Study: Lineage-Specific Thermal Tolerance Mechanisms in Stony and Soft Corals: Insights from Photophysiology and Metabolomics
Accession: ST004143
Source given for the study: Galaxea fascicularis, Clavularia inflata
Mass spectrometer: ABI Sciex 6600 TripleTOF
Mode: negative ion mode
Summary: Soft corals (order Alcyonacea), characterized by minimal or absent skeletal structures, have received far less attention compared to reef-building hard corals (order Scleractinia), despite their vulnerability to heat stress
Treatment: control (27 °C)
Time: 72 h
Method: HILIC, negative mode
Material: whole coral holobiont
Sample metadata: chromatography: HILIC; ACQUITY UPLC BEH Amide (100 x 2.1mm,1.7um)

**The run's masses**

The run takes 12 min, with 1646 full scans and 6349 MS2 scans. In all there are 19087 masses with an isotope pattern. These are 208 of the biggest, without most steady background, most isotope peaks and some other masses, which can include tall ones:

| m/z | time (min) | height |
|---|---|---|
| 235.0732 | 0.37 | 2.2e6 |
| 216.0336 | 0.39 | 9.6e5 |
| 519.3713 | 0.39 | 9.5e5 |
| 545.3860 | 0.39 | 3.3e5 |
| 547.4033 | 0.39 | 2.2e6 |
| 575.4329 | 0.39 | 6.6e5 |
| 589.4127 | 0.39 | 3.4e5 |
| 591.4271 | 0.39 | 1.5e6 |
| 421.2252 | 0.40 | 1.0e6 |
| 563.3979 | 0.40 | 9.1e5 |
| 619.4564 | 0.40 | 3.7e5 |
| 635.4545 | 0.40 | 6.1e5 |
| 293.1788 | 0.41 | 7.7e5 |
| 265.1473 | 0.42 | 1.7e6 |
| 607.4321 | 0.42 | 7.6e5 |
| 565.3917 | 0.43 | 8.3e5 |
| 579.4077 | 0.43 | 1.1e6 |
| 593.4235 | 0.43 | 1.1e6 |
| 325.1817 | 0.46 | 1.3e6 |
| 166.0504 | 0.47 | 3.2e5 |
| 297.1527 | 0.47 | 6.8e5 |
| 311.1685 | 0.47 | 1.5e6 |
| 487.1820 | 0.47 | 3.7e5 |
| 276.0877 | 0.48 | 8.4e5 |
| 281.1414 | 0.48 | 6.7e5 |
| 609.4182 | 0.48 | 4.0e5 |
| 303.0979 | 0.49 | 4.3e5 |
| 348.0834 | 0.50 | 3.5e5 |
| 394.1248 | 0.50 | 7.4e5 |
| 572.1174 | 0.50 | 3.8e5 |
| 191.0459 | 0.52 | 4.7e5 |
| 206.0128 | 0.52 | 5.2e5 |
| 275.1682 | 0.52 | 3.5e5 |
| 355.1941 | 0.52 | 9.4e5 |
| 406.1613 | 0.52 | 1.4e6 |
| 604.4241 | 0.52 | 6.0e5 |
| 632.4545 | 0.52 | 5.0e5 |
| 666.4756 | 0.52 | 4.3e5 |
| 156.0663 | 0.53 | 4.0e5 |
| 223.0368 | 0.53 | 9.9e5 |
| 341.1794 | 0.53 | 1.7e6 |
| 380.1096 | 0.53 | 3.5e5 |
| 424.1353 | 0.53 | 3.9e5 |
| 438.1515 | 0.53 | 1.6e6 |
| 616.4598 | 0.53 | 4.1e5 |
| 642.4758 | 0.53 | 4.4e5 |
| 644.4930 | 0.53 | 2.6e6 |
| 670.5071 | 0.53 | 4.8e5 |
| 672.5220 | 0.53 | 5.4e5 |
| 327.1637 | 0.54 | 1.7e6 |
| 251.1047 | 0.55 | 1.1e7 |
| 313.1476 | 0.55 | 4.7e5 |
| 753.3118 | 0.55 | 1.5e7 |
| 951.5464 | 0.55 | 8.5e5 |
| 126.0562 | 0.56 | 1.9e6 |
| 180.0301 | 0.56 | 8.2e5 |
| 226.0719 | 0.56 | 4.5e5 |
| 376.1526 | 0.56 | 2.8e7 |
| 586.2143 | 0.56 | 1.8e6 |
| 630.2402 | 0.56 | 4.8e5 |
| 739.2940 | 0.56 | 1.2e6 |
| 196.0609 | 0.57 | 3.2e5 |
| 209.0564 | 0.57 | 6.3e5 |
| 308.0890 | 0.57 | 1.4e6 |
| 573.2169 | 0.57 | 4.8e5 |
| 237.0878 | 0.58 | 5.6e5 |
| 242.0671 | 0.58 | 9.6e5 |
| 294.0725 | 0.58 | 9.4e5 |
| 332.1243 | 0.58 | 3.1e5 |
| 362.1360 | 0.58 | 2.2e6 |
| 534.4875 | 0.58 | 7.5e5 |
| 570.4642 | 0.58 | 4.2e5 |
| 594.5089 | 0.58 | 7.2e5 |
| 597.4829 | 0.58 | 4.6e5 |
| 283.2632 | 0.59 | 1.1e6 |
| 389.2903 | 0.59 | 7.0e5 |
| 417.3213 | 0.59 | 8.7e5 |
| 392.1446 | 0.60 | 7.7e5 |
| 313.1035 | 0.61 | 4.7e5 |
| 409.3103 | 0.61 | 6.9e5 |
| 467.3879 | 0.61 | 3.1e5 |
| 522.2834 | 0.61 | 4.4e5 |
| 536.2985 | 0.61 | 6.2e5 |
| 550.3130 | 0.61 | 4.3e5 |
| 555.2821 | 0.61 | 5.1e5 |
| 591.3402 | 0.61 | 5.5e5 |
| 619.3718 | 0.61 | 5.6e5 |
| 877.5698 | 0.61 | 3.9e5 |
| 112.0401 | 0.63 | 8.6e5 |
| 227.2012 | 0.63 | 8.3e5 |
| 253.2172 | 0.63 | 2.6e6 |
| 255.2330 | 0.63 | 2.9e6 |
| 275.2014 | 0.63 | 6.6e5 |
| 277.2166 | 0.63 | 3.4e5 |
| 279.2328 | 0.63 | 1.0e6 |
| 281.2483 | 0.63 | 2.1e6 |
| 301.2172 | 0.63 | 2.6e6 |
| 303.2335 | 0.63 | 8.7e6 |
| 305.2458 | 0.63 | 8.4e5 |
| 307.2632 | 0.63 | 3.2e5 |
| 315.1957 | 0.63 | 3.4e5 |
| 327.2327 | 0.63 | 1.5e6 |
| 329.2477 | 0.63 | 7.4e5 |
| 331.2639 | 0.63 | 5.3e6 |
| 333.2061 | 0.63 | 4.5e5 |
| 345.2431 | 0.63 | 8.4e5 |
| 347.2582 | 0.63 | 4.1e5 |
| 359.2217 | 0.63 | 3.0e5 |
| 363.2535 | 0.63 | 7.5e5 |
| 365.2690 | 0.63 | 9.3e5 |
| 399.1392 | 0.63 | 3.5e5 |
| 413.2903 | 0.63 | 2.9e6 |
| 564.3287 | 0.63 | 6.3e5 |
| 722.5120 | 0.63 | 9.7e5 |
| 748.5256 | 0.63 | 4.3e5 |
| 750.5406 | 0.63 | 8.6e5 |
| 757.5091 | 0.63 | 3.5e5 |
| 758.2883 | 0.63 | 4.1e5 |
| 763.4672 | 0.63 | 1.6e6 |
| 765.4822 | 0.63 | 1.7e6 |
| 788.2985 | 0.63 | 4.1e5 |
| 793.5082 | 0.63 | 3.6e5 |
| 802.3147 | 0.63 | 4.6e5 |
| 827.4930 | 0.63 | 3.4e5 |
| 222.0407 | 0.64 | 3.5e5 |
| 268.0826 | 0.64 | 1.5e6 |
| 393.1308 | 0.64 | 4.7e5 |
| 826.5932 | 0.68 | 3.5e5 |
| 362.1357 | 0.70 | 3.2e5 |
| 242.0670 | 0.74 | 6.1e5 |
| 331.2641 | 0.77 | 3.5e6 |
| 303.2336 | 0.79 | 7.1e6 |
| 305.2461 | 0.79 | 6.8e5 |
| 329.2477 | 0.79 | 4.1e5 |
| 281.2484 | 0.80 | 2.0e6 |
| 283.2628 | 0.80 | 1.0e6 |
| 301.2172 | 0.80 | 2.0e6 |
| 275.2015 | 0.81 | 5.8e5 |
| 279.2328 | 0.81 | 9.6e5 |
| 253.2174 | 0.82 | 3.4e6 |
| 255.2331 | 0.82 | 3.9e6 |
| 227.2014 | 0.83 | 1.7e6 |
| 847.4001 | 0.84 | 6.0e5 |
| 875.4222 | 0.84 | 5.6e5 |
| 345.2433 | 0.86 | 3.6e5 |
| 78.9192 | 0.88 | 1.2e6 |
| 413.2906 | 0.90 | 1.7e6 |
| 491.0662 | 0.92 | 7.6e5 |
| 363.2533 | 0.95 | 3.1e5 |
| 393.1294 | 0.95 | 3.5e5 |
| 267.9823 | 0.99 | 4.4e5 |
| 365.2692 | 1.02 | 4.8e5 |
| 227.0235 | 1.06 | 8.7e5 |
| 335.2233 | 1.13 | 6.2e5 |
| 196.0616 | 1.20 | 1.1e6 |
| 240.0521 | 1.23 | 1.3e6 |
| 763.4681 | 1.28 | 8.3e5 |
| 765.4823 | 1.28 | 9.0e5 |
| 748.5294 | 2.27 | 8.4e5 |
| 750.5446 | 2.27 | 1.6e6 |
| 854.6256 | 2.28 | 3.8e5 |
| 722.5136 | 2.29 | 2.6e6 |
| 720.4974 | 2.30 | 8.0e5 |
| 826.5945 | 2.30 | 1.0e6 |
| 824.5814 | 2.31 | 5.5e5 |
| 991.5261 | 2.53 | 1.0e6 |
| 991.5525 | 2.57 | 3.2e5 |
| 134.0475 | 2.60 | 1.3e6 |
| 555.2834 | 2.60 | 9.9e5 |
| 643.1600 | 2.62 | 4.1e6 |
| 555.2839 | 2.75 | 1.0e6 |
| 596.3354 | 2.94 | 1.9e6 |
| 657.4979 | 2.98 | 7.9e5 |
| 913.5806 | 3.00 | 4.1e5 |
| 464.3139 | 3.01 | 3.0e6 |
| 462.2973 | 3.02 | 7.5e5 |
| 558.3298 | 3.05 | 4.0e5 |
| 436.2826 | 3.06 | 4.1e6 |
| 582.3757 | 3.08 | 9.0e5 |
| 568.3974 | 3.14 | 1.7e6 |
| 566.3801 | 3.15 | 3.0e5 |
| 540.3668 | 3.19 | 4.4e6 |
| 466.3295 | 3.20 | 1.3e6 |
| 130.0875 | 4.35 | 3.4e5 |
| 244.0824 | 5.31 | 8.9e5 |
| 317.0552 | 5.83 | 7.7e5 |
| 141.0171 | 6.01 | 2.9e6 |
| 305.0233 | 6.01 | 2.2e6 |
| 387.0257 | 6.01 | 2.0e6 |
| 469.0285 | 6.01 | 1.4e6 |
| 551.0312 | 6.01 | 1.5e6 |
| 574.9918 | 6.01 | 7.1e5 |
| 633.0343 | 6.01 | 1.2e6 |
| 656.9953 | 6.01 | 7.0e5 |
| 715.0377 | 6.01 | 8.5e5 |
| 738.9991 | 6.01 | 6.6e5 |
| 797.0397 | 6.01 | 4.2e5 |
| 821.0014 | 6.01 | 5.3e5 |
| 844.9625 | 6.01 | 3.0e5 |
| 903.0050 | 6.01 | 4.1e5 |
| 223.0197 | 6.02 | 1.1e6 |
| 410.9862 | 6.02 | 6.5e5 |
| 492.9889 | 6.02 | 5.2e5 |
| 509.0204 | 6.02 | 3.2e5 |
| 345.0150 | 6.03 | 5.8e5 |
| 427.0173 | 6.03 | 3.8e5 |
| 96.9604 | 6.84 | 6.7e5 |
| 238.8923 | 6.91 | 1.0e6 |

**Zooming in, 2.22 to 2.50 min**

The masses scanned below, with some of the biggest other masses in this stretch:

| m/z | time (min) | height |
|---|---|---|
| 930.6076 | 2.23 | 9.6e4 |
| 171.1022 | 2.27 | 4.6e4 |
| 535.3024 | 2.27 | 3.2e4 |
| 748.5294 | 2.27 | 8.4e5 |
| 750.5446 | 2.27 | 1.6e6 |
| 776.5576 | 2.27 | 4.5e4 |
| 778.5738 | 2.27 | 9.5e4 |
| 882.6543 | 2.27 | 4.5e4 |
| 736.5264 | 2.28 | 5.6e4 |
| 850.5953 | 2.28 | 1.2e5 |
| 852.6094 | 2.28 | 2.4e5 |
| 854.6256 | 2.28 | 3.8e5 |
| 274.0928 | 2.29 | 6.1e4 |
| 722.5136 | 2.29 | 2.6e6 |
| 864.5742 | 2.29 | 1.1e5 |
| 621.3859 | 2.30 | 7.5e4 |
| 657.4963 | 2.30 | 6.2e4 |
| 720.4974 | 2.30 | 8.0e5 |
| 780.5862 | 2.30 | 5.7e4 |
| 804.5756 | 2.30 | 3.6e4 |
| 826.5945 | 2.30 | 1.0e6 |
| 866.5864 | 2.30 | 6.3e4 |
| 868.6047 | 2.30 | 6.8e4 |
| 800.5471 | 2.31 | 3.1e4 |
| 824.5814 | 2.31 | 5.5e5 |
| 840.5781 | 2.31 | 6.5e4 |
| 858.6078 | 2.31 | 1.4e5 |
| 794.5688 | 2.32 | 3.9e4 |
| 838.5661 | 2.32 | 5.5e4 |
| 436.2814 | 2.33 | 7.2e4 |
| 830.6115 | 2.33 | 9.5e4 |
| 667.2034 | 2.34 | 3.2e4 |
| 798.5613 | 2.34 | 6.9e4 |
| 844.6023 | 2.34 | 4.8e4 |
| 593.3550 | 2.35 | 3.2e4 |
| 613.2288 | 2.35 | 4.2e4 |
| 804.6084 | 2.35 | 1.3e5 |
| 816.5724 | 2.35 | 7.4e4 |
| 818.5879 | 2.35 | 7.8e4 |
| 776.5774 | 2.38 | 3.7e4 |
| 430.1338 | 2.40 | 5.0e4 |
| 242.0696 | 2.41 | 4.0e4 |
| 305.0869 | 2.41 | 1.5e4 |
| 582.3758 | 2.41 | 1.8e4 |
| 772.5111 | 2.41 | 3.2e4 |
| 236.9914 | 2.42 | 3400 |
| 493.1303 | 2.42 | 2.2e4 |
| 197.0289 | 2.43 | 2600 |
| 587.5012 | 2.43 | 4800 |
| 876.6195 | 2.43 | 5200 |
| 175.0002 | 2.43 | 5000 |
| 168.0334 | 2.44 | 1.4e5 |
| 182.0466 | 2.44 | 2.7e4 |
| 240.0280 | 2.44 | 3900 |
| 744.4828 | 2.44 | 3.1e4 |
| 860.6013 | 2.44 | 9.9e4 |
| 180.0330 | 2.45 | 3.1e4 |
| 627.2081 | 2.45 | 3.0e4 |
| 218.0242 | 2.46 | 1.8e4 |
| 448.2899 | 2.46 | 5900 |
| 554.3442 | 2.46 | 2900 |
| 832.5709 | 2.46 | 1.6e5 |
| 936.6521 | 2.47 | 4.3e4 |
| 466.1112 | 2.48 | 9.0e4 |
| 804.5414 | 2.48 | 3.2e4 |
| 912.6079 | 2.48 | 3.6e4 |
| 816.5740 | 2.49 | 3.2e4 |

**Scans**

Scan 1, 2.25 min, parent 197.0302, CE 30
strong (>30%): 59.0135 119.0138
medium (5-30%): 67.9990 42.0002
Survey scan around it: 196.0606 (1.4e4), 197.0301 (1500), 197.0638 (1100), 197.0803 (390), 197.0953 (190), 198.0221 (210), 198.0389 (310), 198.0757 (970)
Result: Ion formula probably C6H5N4O4-. This scan alone may not settle the call. Estimated probability 0.68. The spectrum may be mixed.
Peak assignments:
- 59.0135 C2H3O2-
Structure candidates for C6H6N4O4 [M-H]-, most likely first:
- 1-methoxy-7,9-dihydro-3H-purine-2,6,8-trione, COn1c(=O)[nH]c2[nH]c(=O)[nH]c2c1=O: 12%
- 1-(hydroxymethyl)-7,9-dihydro-3H-purine-2,6,8-trione, O=c1[nH]c2[nH]c(=O)n(CO)c(=O)c2[nH]1: 3%
- not listed: 85%

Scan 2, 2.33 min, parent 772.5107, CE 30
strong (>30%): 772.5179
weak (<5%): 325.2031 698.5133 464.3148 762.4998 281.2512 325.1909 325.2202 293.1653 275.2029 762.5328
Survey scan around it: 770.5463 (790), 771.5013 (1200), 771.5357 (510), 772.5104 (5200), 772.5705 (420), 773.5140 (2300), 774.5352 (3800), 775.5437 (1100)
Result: Ion formula probably C41H75NO10P-. Estimated probability 0.68.
Peak assignments:
- 772.5179 C41H75NO10P- (precursor)
- 698.5133 C39H73NO7P- (C2H2O3 lost)
- 464.3148 C23H47NO6P-
- 325.2202 C15H33O7-
- 325.2031 C18H29O5-
- 325.1909 C18H30O3P-
- 275.2029 C18H27O2-
Structure candidates for C41H76NO10P [M-H]-, most likely first:
- CCCCCCCCCCCCCCCCC=COC(COC(=O)CC=CCC1C(O)CC(O)C1C=CC(O)CCCCC)COP(=O)(O)OCCN: 26%
- CCCCCCCCCCCCCCCCC=COCC(COP(=O)(O)OCCN)OC(=O)CC=CCC1C(O)CC(O)C1C=CC(O)CCCCC: 11%
- not listed: 63%

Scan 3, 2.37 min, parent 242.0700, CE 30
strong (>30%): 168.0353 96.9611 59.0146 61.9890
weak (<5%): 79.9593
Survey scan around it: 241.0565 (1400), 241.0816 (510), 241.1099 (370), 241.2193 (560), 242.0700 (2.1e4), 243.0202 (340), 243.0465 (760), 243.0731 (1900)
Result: Ion formula probably C7H16NO6S-. This ion alone may not settle the call. Estimated probability 0.73.
Peak assignments:
- 96.9611 HO4S-
- 59.0146 C2H3O2-

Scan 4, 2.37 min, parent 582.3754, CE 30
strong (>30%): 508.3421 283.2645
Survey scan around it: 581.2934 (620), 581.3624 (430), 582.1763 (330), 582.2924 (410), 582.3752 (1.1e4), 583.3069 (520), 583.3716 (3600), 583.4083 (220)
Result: Probably LPC 18:0, C26H54NO7P, as [M+CH3COO]-. Estimated probability 0.80.
Peak assignments:
- 508.3421 C25H51NO7P- (C3H6O2 lost)
- 283.2645 C18H35O2-

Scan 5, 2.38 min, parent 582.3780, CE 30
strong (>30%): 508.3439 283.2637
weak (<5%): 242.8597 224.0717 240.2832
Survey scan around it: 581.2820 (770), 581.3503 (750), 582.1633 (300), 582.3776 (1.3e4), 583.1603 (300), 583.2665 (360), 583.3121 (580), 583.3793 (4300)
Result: Probably LPC 18:0, C26H54NO7P, as [M+CH3COO]-. Estimated probability 0.80.
Peak assignments:
- 283.2637 C18H35O2-

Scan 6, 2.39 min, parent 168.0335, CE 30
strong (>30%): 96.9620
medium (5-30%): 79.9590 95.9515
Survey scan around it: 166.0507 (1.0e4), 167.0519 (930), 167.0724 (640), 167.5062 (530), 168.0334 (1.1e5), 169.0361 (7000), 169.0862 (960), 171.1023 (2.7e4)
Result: Ion formula probably C4H10NO4S-. This scan alone may not settle the call. Much of the strong signal is not assigned to this ion.

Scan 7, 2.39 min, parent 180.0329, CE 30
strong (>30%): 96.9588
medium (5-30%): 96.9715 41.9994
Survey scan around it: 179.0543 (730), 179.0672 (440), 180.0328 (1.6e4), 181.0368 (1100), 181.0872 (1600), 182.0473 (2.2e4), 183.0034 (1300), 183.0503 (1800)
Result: Ion formula probably C5H10NO4S-. Estimated probability 0.52.
Peak assignments:
- 96.9588 HO4S- (C5H9N lost)
- 41.9994 CNO-

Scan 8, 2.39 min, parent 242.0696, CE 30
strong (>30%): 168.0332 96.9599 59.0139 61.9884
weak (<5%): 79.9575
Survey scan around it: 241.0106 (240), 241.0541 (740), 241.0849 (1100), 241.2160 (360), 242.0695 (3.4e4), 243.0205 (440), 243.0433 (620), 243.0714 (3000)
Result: Ion formula probably C7H16NO6S-. This ion alone may not settle the call. Estimated probability 0.78.
Peak assignments:
- 168.0332 C4H10NO4S- (C3H6O2 lost)
- 96.9599 HO4S-
- 59.0139 C2H3O2-

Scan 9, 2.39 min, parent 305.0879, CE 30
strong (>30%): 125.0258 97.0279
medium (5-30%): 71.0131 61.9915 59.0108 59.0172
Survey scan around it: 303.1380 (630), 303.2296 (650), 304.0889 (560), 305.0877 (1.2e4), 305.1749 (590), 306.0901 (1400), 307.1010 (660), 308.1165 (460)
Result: Ion formula probably C12H17O9-. This scan alone may not settle the call. Estimated probability 0.81.
Peak assignments:
- 125.0258 C6H5O3-
- 97.0279 C5H5O2-
- 71.0131 C3H3O2-

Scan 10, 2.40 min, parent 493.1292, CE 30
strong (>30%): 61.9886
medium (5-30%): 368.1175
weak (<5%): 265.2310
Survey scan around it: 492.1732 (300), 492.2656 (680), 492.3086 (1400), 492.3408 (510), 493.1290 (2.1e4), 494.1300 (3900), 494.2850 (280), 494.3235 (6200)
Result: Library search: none. Candidate ion formulas, none certain: C18H25N2O14-, score 0.33.

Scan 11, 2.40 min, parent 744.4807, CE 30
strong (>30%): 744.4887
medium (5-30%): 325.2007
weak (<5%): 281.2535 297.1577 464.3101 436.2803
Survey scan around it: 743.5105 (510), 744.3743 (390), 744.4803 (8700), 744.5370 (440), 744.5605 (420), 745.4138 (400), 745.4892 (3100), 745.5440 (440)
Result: Ion formula probably C39H71NO10P-. Estimated probability 0.86.
Peak assignments:
- 744.4887 C39H71NO10P- (precursor)
- 464.3101 C23H47NO6P-
- 436.2803 C21H43NO6P-
- 325.2007 C18H29O5-
Structure candidates for C39H72NO10P [M-H]-, most likely first:
- CCCCCCCCCCCCCCC=COC(COC(=O)CC=CCC1C(O)CC(O)C1C=CC(O)CCCCC)COP(=O)(O)OCCN: 37%
- CCCCCCCCCCCCCCC=COCC(COP(=O)(O)OCCN)OC(=O)CC=CCC1C(O)CC(O)C1C=CC(O)CCCCC: 9%
- not listed: 54%

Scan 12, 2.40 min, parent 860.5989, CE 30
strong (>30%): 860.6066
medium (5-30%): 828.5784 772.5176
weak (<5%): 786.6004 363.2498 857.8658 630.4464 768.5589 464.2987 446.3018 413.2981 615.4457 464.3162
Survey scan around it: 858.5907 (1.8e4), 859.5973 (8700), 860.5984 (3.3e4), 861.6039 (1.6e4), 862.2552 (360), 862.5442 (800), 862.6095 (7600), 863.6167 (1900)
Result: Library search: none. No confident formula. Losses from the precursor: CH4O to 828.5784, C2H2O3 to 786.6004.

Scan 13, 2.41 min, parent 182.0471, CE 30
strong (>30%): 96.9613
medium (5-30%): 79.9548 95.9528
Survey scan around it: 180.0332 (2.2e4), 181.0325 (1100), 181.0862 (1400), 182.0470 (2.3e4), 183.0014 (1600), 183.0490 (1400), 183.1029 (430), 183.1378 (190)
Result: Ion formula probably C5H12NO4S-. Estimated probability 0.68.
Peak assignments:
- 96.9613 HO4S- (C5H11N lost)

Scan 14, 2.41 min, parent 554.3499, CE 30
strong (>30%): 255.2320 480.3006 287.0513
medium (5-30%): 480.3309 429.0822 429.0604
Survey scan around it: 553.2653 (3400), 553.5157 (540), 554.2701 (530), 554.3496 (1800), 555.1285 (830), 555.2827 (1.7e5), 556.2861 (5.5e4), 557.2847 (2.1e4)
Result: Ion formula probably C26H53NO9P-. This scan alone may not settle the call.

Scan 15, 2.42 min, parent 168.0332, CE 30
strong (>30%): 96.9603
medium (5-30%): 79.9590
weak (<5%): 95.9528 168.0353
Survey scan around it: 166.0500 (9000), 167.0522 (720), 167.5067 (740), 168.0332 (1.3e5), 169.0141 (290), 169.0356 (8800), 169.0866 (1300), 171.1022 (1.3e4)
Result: C4H10NO4S-; most likely C4H11NO4S as [M-H]-. No structure assigned. Estimated probability 1.00. Likely class: Organic sulfuric acids and derivatives.
Peak assignments:
- 168.0353 C4H10NO4S- (precursor)
- 96.9603 HO4S- (C4H9N lost)
Structure candidates for C4H11NO4S [M-H]-, most likely first:
- [2-(dimethylamino)ethoxy]sulfonic acid, CN(C)CCOS(=O)(=O)O: 18%
- 2-(ethylamino)ethyl hydrogen sulfate, CCNCCOS(=O)(=O)O: 7%
- (2-amino-2-methylpropyl) hydrogen sulfate, CC(C)(N)COS(=O)(=O)O: 3%
- not listed: 72%

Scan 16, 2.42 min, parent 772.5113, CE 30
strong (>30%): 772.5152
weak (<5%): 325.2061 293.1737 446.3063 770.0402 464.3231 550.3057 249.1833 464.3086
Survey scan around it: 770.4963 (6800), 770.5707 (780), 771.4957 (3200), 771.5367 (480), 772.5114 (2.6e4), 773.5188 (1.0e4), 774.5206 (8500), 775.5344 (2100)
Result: [M-H]- of C41H76NO10P; a weak lead is CCCCCCCCCCCCCCCCC=COCC(COP(=O)(O)OCCN)OC(=O)CC=CCC1C(O)CC(O)C1C=CC(O)CCCCC or something close to it. Estimated probability 0.51. Likely class: Glycerophospholipids.
Peak assignments:
- 772.5152 C41H75NO10P- (precursor)
- 446.3063 C23H45NO5P-
- 293.1737 C17H25O4-
- 249.1833 C16H25O2-
Structure candidates for C41H76NO10P [M-H]-, most likely first:
- CCCCCCCCCCCCCCCCC=COCC(COP(=O)(O)OCCN)OC(=O)CC=CCC1C(O)CC(O)C1C=CC(O)CCCCC: 39%
- CCCCCCCCCCCCCCCCC=COC(COC(=O)CC=CCC1C(O)CC(O)C1C=CC(O)CCCCC)COP(=O)(O)OCCN: 27%
- not listed: 34%

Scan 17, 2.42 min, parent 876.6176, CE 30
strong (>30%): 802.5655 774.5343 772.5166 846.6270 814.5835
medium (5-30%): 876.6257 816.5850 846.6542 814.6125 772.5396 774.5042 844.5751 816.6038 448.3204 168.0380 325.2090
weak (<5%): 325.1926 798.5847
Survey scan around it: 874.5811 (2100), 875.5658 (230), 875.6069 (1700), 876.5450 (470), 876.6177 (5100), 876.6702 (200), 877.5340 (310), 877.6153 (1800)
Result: Ion formula probably C50H87NO9P-. This scan alone may not settle the call. Estimated probability 0.72.
Peak assignments:
- 816.5850 C48H83NO7P- (C2H4O2 lost)
- 774.5042 C44H73NO8P-

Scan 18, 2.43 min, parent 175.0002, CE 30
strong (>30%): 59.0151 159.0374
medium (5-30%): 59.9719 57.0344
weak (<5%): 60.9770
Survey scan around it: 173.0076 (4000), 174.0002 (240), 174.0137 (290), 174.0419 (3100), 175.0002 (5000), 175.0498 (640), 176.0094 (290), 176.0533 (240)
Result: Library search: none. No confident formula.

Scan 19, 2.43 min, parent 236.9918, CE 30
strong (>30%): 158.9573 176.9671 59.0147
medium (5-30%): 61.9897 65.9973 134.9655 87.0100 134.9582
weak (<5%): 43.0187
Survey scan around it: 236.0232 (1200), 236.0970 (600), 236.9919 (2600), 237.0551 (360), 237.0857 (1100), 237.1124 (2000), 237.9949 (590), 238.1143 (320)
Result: Likely inorganic or metal-containing ion. This scan alone may not settle the call. Estimated probability 0.78. The spectrum may be mixed.

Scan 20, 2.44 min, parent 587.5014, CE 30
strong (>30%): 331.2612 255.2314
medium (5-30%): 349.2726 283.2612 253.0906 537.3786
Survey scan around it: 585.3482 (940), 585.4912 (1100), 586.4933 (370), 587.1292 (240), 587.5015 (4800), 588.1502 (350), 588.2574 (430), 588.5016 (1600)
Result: The ion is C38H67O4-. Estimated probability 0.98.
Peak assignments:
- 349.2726 C22H37O3-
- 331.2612 C22H35O2-
- 283.2612 C18H35O2-
- 255.2314 C16H31O2-

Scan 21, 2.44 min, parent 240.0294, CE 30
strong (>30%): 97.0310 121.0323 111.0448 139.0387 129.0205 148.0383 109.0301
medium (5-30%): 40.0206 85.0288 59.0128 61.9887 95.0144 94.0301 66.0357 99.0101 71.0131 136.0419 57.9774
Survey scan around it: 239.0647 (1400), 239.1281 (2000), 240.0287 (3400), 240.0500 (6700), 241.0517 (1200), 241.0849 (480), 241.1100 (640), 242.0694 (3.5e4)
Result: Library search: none. No confident formula. By mass alone: 99.0101 C4H3O3-, 95.0144 C5H3O2-, 71.0131 C3H3O2-, 66.0357 C4H4N-, 59.0128 C2H3O2-, 40.0206 C2H2N-. The spectrum may be mixed.

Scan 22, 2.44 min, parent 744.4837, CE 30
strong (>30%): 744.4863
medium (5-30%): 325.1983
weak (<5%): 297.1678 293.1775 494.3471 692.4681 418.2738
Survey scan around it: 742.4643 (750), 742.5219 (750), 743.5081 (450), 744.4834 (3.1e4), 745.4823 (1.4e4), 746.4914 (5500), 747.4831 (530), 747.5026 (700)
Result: Ion formula probably C39H71NO10P-. This scan alone may not settle the call. Estimated probability 0.84.
Peak assignments:
- 744.4863 C39H71NO10P- (precursor)
- 494.3471 C28H48NO6-
- 418.2738 C21H41NO5P-
- 297.1678 C16H25O5-
Structure candidates for C39H72NO10P [M-H]-, most likely first:
- CCCCCCCCCCCCCCC=COC(COC(=O)CC=CCC1C(O)CC(O)C1C=CC(O)CCCCC)COP(=O)(O)OCCN: 27%
- CCCCCCCCCCCCCCC=COCC(COP(=O)(O)OCCN)OC(=O)CC=CCC1C(O)CC(O)C1C=CC(O)CCCCC: 6%
- not listed: 67%

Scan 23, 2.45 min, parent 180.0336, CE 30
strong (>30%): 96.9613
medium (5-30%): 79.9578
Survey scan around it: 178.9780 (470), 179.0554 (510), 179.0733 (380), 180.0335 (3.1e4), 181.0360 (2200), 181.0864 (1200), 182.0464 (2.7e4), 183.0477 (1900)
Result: Ion formula probably C5H10NO4S-. This scan alone may not settle the call. Estimated probability 0.70.
Peak assignments:
- 96.9613 HO4S- (C5H9N lost)

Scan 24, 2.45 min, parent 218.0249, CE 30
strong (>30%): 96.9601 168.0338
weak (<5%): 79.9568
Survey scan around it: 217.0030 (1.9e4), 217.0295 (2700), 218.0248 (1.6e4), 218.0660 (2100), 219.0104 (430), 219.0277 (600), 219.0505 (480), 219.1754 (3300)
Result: Elutes with scan 13, and the two masses fit one molecule, C5H13NO4S, as [M-H]- there and [M+Cl]- here. So this ion is probably C5H13ClNO4S-.
Peak assignments:
- 168.0338 C4H10NO4S- (CH3Cl lost)
- 96.9601 HO4S-

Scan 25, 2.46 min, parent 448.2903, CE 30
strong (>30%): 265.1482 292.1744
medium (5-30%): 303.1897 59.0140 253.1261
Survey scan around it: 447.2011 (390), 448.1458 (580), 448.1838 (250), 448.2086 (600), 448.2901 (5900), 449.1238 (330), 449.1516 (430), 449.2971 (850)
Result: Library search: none. Candidate ion formulas, none certain: C26H42NO3S-, score 0.17. By mass alone: 59.0140 C2H3O2-.

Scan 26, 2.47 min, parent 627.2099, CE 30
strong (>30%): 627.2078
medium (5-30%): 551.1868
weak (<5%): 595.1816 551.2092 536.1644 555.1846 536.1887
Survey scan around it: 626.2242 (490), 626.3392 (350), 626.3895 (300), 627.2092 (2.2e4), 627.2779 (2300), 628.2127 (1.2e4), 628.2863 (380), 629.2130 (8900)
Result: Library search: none. Candidate ion formulas, none certain: C32H35O13-, score 0.13. Losses from the precursor: CH4O to 595.1816.

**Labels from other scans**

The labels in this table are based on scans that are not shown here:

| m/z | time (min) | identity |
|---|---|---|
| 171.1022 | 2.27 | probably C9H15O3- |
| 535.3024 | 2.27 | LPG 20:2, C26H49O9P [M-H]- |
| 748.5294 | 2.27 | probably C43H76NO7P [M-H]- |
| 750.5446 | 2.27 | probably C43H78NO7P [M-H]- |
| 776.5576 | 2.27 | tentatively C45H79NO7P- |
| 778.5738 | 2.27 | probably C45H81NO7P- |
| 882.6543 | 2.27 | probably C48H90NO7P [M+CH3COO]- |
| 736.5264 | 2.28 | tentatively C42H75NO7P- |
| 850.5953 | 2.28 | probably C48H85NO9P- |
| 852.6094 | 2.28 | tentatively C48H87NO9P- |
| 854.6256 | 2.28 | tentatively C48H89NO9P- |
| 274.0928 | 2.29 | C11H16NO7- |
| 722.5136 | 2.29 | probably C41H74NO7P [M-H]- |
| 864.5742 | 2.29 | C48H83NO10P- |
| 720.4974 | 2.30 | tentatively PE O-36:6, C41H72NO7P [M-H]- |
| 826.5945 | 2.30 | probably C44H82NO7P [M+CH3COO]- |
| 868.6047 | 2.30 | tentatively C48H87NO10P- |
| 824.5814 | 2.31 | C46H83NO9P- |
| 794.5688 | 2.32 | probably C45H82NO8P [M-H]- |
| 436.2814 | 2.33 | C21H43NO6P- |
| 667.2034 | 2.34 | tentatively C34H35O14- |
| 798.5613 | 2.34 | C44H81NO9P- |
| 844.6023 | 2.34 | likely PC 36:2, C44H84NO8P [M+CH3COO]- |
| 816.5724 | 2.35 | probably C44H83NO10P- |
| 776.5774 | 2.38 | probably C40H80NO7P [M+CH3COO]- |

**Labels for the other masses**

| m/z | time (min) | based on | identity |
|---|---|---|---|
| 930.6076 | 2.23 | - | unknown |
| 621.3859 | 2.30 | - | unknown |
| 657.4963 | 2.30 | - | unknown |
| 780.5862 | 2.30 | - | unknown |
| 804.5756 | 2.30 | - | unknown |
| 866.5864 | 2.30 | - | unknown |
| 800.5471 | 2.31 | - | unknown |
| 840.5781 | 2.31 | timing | probably [M+HCOO]- of the molecule that gives 794.5688 (C45H82NO8P) |
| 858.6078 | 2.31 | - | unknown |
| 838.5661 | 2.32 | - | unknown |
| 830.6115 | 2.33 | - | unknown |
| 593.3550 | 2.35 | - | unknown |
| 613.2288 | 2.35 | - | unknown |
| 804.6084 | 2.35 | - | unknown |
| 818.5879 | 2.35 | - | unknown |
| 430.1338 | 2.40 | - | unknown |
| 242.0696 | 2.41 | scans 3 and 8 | tentatively C7H16NO6S- |
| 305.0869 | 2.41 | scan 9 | tentatively C12H17O9- |
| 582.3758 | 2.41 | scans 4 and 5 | likely LPC 18:0, C26H54NO7P [M+CH3COO]- |
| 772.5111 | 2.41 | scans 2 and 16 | tentatively CCCCCCCCCCCCCCCCC=COCC(COP(=O)(O)OCCN)OC(=O)CC=CCC1C(O)CC(O)C1C=CC(O)CCCCC or an isomer, C41H76NO10P [M-H]- |
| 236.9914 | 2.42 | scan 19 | probably an inorganic or metal-containing ion |
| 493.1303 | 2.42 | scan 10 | unknown |
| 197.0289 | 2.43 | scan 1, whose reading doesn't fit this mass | unknown |
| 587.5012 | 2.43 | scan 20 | C38H67O4- |
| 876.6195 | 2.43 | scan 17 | tentatively C50H87NO9P- |
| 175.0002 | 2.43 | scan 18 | unknown |
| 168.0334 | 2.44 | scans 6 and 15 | probably C4H11NO4S [M-H]- |
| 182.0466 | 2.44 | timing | probably [M-H]- of the molecule that gives 218.0242 (C5H13NO4S) |
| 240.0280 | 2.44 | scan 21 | unknown |
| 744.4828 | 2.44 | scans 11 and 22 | tentatively C39H71NO10P- |
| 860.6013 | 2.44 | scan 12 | unknown |
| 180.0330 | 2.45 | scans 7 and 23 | tentatively C5H10NO4S- |
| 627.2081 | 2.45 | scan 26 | unknown |
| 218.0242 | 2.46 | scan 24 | probably C5H13NO4S [M+Cl]- |
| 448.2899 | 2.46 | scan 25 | unknown |
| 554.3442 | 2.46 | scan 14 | tentatively C26H53NO9P- |
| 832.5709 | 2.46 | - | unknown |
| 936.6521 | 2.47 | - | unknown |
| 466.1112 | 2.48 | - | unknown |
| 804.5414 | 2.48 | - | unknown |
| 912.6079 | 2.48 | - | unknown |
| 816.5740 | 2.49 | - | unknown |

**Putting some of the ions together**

- At 2.32 min, 2 masses probably come from one molecule, C45H82NO8P: 794.5688 [M-H]- and 840.5781 [M+HCOO]-.
- At 2.46 min, 2 masses probably come from one molecule, C5H13NO4S: 218.0242 [M+Cl]- and 182.0466 [M-H]-.